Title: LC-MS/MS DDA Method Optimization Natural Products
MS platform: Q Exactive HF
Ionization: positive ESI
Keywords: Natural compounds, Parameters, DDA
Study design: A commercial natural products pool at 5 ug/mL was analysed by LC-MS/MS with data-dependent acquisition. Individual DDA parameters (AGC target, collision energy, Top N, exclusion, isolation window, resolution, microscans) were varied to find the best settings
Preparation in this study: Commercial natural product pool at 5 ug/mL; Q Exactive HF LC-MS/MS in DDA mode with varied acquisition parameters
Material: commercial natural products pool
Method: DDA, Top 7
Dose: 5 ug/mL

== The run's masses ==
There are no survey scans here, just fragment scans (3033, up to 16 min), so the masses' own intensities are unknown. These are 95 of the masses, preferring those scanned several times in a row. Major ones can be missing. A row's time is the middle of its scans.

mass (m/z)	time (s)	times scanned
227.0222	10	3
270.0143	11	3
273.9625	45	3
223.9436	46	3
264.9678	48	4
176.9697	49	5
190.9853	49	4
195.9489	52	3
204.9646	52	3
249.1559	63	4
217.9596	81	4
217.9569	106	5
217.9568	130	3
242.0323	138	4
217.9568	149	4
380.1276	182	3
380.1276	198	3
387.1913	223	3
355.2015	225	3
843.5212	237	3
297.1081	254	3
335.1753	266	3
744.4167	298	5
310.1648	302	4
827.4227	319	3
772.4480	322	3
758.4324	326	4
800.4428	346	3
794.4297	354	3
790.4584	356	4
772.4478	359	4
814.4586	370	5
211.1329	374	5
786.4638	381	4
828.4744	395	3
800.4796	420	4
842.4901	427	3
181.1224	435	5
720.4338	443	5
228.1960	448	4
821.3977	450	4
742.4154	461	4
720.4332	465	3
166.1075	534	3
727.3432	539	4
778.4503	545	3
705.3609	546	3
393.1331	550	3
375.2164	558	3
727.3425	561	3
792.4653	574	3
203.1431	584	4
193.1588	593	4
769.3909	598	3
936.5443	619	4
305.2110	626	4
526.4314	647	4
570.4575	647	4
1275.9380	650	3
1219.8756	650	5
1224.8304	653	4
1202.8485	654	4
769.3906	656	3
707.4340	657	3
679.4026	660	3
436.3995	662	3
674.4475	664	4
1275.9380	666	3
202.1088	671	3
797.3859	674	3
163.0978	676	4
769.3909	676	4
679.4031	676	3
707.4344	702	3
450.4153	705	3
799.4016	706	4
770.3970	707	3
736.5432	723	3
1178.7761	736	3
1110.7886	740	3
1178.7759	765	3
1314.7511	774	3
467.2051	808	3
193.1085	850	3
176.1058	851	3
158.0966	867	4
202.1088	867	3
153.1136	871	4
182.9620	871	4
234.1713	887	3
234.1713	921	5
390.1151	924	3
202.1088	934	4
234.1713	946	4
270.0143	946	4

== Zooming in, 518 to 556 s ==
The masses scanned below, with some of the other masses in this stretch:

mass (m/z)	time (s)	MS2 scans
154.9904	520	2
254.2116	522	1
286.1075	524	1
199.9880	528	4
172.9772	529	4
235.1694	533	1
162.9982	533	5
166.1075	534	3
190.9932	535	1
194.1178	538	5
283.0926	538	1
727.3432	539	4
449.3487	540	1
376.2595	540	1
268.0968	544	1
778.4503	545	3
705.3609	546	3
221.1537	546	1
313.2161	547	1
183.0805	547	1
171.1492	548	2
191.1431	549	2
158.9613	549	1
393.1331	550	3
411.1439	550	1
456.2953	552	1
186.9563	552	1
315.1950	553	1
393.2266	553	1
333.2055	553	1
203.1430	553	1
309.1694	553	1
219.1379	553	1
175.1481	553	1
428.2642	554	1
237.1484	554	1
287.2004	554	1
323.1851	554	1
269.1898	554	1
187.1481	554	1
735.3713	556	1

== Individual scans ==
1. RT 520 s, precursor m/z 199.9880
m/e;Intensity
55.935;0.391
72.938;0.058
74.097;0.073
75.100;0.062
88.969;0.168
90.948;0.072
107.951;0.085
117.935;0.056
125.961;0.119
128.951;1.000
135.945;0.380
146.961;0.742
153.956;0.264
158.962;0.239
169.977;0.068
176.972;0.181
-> Likely inorganic or metal-containing ion. (p = 0.80)

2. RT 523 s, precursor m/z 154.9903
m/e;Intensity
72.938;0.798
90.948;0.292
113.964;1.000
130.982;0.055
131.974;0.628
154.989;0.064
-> Likely inorganic or metal-containing ion. (p = 0.80)

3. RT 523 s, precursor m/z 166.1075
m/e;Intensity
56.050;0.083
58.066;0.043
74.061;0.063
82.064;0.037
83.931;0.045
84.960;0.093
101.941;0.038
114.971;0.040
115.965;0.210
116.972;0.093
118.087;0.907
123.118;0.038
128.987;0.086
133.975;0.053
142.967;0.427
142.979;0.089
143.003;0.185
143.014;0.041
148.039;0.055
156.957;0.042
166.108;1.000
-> Composition C6H16NO4+; not identified further.

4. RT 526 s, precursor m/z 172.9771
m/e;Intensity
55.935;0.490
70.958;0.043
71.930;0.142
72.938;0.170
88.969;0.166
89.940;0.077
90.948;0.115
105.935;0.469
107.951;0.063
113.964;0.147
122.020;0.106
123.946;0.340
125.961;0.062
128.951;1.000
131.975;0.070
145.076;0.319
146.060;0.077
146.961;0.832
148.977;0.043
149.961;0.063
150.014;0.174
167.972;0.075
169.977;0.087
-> Likely inorganic or metal-containing ion. (p = 0.80)

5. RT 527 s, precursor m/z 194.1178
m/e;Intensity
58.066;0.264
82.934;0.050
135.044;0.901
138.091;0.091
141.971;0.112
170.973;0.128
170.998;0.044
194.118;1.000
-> C11H16NO2+; most likely C11H15NO2 as [M+H]+. No structure assigned. A better scan would help confirm this. (p = 0.75).
Peaks:
- 194.118: C11H16NO2+ (precursor)
- 138.091: C8H12NO+ (C3H4O lost)
- 135.044: C8H7O2+ (C3H9N lost)
- 58.066: C3H8N+

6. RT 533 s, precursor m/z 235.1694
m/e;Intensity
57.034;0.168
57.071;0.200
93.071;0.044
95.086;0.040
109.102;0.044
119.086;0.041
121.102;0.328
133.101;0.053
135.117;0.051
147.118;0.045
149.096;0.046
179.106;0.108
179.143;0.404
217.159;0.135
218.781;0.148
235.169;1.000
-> C15H23O2+; most likely C15H22O2 as [M+H]+. No structure assigned. (p = 0.89).
Peaks:
- 235.169: C15H23O2+ (precursor)
- 217.159: C15H21O+ (H2O lost)
- 179.143: C12H19O+ (C3H4O lost)
- 179.106: C11H15O2+ (C4H8 lost)
- 149.096: C10H13O+ (C5H10O lost)
- 147.118: C11H15+ (C4H8O2 lost)
- 135.117: C10H15+
- 133.101: C10H13+
- 121.102: C9H13+
- 119.086: C9H11+
- 109.102: C8H13+
- 95.086: C7H11+
- 93.071: C7H9+
- 57.071: C4H9+
- 57.034: C3H5O+

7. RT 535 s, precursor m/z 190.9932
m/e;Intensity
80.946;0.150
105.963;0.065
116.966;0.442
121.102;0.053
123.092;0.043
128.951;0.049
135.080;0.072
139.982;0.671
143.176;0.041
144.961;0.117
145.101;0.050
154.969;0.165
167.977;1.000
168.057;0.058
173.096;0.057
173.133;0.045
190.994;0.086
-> Likely inorganic or metal-containing ion. (p = 0.80)

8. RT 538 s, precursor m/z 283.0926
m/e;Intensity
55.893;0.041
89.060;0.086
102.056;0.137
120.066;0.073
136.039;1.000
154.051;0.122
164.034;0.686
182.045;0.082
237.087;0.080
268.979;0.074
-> [M+H]+ of C12H14N2O6; a weak lead is N-(3-formamido-2-hydroxybenzoyl)-l-threonine, CC(O)C(NC(=O)c1cccc(NC=O)c1O)C(=O)O or something close to it. (p = 0.51). Class: Benzene and substituted derivatives.
Ranked candidates for C12H14N2O6 [M+H]+:
- N-(3-formamido-2-hydroxybenzoyl)-l-threonine, CC(O)C(NC(=O)c1cccc(NC=O)c1O)C(=O)O 0.30
- COC(=O)C(CO)NC(=O)c1cccc(NC=O)c1O 0.05
- CC(OC(=O)c1cccc(NC=O)c1O)C(N)C(=O)O (in silico) 0.04
- other 0.61
Peaks:
- 237.087: C11H13N2O4+ (CH2O2 lost)
- 182.045: C8H8NO4+
- 164.034: C8H6NO3+
- 154.051: C7H8NO3+
- 136.039: C7H6NO2+
- 120.066: C4H10NO3+
- 102.056: C4H8NO2+
- 89.060: C4H9O2+

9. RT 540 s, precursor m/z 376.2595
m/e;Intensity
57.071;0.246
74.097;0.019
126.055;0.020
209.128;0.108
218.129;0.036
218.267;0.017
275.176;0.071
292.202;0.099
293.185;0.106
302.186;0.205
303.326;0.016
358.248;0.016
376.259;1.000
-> [M+H]+ of C21H33N3O3, probably CC(C)(C)C(=O)Nc1cc(NC(=O)C(C)(C)C)cc(NC(=O)C(C)(C)C)c1. (p = 0.74). Class: Benzene and substituted derivatives.
Ranked candidates for C21H33N3O3 [M+H]+:
- CC(C)(C)C(=O)Nc1cc(NC(=O)C(C)(C)C)cc(NC(=O)C(C)(C)C)c1 0.74
- other 0.26
Peaks:
- 376.259: C21H34N3O3+ (precursor)
- 302.186: C17H24N3O2+ (C4H10O lost)
- 292.202: C16H26N3O2+ (piece *Nc1cc(NC(=O)C(C)(C)C)cc(NC(=O)C(C)(C)C)c1)
- 275.176: C16H23N2O2+ (piece *c1cc(NC(=O)C(C)(C)C)cc(NC(=O)C(C)(C)C)c1)
- 218.129: C12H16N3O+
- 209.128: C11H17N2O2+
- 126.055: C6H8NO2+
- 74.097: C4H12N+
- 57.071: C4H9+ (piece *C(C)(C)C)

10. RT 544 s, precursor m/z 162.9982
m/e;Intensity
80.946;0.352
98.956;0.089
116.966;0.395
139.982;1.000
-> Likely inorganic or metal-containing ion. (p = 0.80)

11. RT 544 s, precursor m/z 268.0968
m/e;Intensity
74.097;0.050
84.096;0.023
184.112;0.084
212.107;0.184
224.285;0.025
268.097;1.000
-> Tentative composition C16H14NO3+. (p = 0.83). Class: Coumarins and derivatives.
Peaks:
- 268.097: C16H14NO3+ (precursor)
- 212.107: C14H14NO+ (C2O2 lost)
- 184.112: C13H14N+ (C3O3 lost)

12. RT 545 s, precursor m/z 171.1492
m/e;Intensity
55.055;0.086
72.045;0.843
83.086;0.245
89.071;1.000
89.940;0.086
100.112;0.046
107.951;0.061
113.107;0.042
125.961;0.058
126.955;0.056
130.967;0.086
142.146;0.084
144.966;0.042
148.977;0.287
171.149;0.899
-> C9H19N2O+; most likely C9H18N2O as [M+H]+. No structure assigned. (p = 0.87).
Ranked candidates for C9H18N2O [M+H]+:
- 3-Cyclohexyl-1,1-dimethylurea, CN(C)C(=O)NC1CCCCC1 0.49
- other 0.51
Peaks:
- 171.149: C9H19N2O+ (precursor)
- 113.107: C6H13N2+ (C3H6O lost)
- 100.112: C6H14N+ (C3H5NO lost)
- 89.071: C3H9N2O+ (C6H10 lost)
- 83.086: C6H11+ (C3H8N2O lost)
- 72.045: C3H6NO+ (C6H13N lost)
- 55.055: C4H7+

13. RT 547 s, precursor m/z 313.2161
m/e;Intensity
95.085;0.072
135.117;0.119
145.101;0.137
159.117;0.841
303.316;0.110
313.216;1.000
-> C21H29O2+; most likely C21H28O2 as [M+H]+. No structure assigned. (p = 0.72).
Ranked candidates for C21H28O2 [M+H]+:
- CC12CCC3C(CCC4=CC(=O)C5CCCC43C5)C1CCC2=O 0.13
- C=C(C)C1CCC(=C)C2C1C=C(C)C(=O)C1CC(C)(C)C(=O)C12 0.04
- CCC(O)c1ccc(CCCc2ccc(C(O)CC)cc2)cc1 0.03
- other 0.80
Peaks:
- 313.216: C21H29O2+ (precursor)
- 159.117: C12H15+
- 145.101: C11H13+
- 135.117: C10H15+
- 95.085: C7H11+

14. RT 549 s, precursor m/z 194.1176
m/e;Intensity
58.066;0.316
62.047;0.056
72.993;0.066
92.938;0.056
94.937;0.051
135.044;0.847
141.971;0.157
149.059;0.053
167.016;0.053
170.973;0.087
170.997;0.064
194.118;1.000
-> C11H16NO2+; most likely C11H15NO2 as [M+H]+. No structure assigned. A better scan would help confirm this. (p = 0.74).
Peaks:
- 194.118: C11H16NO2+ (precursor)
- 149.059: C9H9O2+ (C2H7N lost)
- 135.044: C8H7O2+ (C3H9N lost)
- 58.066: C3H8N+

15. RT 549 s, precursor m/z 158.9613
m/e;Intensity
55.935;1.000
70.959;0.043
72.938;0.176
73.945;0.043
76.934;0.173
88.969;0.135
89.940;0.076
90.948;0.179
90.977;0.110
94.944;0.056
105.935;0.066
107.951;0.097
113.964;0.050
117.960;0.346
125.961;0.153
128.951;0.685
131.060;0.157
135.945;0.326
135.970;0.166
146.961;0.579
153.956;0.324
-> Likely salt cluster ion. (p = 0.80)

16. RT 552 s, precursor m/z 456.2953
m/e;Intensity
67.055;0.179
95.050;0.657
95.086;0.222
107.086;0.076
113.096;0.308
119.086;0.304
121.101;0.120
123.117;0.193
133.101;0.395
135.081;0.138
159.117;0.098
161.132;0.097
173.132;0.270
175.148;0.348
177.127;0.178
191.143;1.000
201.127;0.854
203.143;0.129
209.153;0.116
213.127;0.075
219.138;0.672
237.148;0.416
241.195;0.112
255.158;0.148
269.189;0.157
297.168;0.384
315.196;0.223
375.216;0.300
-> [M+NH4]+ of C24H38O7; a weak lead is C=CC1(C)CC(=O)C2(O)C(C)(O1)C(OC(=O)CCC)C(O)C1C(C)(C)CCC(O)C12C or something close to it. (p = 0.52). Class: Prenol lipids.
Peaks:
- 375.216: C22H31O5+
- 241.195: C18H25+
- 237.148: C14H21O3+
- 219.138: C14H19O2+
- 213.127: C15H17O+
- 209.153: C13H21O2+
- 203.143: C14H19O+
- 201.127: C14H17O+
- 191.143: C13H19O+
- 177.127: C12H17O+
- 175.148: C13H19+
- 173.132: C13H17+
- 161.132: C12H17+
- 159.117: C12H15+
- 135.081: C9H11O+
- 133.101: C10H13+
- 123.117: C9H15+
- 121.101: C9H13+
- 119.086: C9H11+
- 113.096: C7H13O+
- 107.086: C8H11+
- 95.086: C7H11+
- 95.050: C6H7O+
- 67.055: C5H7+

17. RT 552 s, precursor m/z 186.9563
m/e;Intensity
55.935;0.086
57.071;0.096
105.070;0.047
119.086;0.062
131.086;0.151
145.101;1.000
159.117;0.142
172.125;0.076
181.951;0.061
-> Likely inorganic or metal-containing ion. (p = 0.80)

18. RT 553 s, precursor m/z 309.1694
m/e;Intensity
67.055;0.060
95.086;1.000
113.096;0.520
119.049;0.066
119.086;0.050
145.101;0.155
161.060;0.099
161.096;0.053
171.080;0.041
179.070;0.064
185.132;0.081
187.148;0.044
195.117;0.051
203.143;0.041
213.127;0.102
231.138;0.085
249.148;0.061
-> C17H25O5+; most likely C17H24O5 as [M+H]+. No structure assigned. (p = 0.78).
Peaks:
- 249.148: C15H21O3+ (C2H4O2 lost)
- 231.138: C15H19O2+ (C2H6O3 lost)
- 213.127: C15H17O+
- 203.143: C14H19O+
- 195.117: C15H15+
- 187.148: C14H19+
- 185.132: C14H17+
- 179.070: C10H11O3+
- 161.096: C11H13O+
- 161.060: C10H9O2+
- 145.101: C11H13+
- 119.086: C9H11+
- 119.049: C8H7O+
- 113.096: C7H13O+
- 95.086: C7H11+
- 67.055: C5H7+

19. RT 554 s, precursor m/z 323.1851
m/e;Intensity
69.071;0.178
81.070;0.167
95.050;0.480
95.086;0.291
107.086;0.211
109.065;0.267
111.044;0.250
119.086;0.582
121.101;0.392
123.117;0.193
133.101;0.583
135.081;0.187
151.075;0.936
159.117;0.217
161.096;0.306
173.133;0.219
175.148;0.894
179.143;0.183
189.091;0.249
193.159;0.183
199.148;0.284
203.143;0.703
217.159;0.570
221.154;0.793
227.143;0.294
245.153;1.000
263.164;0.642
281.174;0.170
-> C18H27O5+; most likely C18H26O5 as [M+H]+. No structure assigned. (p = 0.89).
Ranked candidates for C18H26O5 [M+H]+:
- CC(=O)OC1C=C(C)C2(COC(=O)O2)C2(C)CCCC(C)(C)C12 0.09
- CC(=O)OC1C(=O)C2C(C)(C)CCCC2(C)C2CC(=O)OC12C (in silico) 0.08
- other 0.83
Peaks:
- 281.174: C16H25O4+ (C2H2O lost)
- 263.164: C16H23O3+ (C2H4O2 lost)
- 245.153: C16H21O2+ (C2H6O3 lost)
- 227.143: C16H19O+
- 221.154: C14H21O2+
- 217.159: C15H21O+
- 203.143: C14H19O+
- 199.148: C15H19+
- 193.159: C13H21O+
- 189.091: C12H13O2+
- 179.143: C12H19O+
- 175.148: C13H19+
- 173.133: C13H17+
- 161.096: C11H13O+
- 159.117: C12H15+
- 151.075: C9H11O2+
- 135.081: C9H11O+
- 133.101: C10H13+
- 123.117: C9H15+
- 121.101: C9H13+
- 119.086: C9H11+
- 111.044: C6H7O2+
- 109.065: C7H9O+
- 107.086: C8H11+
- 95.086: C7H11+
- 95.050: C6H7O+
- 81.070: C6H9+
- 69.071: C5H9+

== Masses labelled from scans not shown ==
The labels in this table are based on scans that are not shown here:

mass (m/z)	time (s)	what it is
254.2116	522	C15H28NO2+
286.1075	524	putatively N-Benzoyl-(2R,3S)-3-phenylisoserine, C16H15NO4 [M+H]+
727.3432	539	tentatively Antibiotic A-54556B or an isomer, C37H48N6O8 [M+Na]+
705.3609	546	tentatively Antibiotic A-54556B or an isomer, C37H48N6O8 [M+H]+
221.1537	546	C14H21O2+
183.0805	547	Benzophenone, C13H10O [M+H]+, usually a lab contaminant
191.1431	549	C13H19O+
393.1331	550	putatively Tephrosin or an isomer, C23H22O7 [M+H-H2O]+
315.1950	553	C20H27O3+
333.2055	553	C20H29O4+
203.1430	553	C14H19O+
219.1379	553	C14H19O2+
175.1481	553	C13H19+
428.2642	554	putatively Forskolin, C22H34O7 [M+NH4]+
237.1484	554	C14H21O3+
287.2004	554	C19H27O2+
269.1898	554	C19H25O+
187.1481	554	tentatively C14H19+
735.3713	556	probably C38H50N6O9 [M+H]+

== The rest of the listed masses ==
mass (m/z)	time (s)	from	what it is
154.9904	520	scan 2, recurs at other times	probably an inorganic or metal-containing ion (perhaps background, or a peak's tail)
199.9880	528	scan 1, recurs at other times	probably an inorganic or metal-containing ion (perhaps background, or a peak's tail)
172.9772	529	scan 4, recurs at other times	probably an inorganic or metal-containing ion (perhaps background, or a peak's tail)
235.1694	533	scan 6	probably C15H22O2 [M+H]+
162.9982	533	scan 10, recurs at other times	probably an inorganic or metal-containing ion (perhaps background, or a peak's tail)
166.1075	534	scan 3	probably C6H16NO4+
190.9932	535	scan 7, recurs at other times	probably an inorganic or metal-containing ion (perhaps background, or a peak's tail)
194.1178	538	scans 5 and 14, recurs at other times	probably C11H15NO2 [M+H]+ (perhaps background, or a peak's tail)
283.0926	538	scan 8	tentatively N-(3-formamido-2-hydroxybenzoyl)-l-threonine or an isomer, C12H14N2O6 [M+H]+
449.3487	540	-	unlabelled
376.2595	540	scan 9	likely CC(C)(C)C(=O)Nc1cc(NC(=O)C(C)(C)C)cc(NC(=O)C(C)(C)C)c1, C21H33N3O3 [M+H]+, usually a lab contaminant
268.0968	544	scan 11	tentatively C16H14NO3+
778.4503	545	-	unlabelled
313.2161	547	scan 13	probably C21H28O2 [M+H]+
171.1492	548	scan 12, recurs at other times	probably C9H18N2O [M+H]+ (perhaps background, or a peak's tail)
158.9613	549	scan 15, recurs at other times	probably a salt cluster ion (perhaps background, or a peak's tail)
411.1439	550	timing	probably [M+H]+ of the molecule that gives 393.1331 (putatively Tephrosin or an isomer)
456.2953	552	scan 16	tentatively C=CC1(C)CC(=O)C2(O)C(C)(O1)C(OC(=O)CCC)C(O)C1C(C)(C)CCC(O)C12C or an isomer, C24H38O7 [M+NH4]+
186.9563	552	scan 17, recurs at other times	probably an inorganic or metal-containing ion (perhaps background, or a peak's tail)
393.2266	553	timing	probably [M+H-H2O]+ of the molecule that gives 428.2642 (putatively Forskolin)
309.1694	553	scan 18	probably C17H24O5 [M+H]+
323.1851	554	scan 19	probably C18H26O5 [M+H]+

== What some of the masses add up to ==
- At 550 s, 2 masses probably come from one molecule, putatively Tephrosin or an isomer (C23H22O7): 393.1331 [M+H-H2O]+ and 411.1439 [M+H]+.
- At 554 s, 2 masses probably come from one molecule, putatively Forskolin (C22H34O7): 428.2642 [M+NH4]+ and 393.2266 [M+H-H2O]+.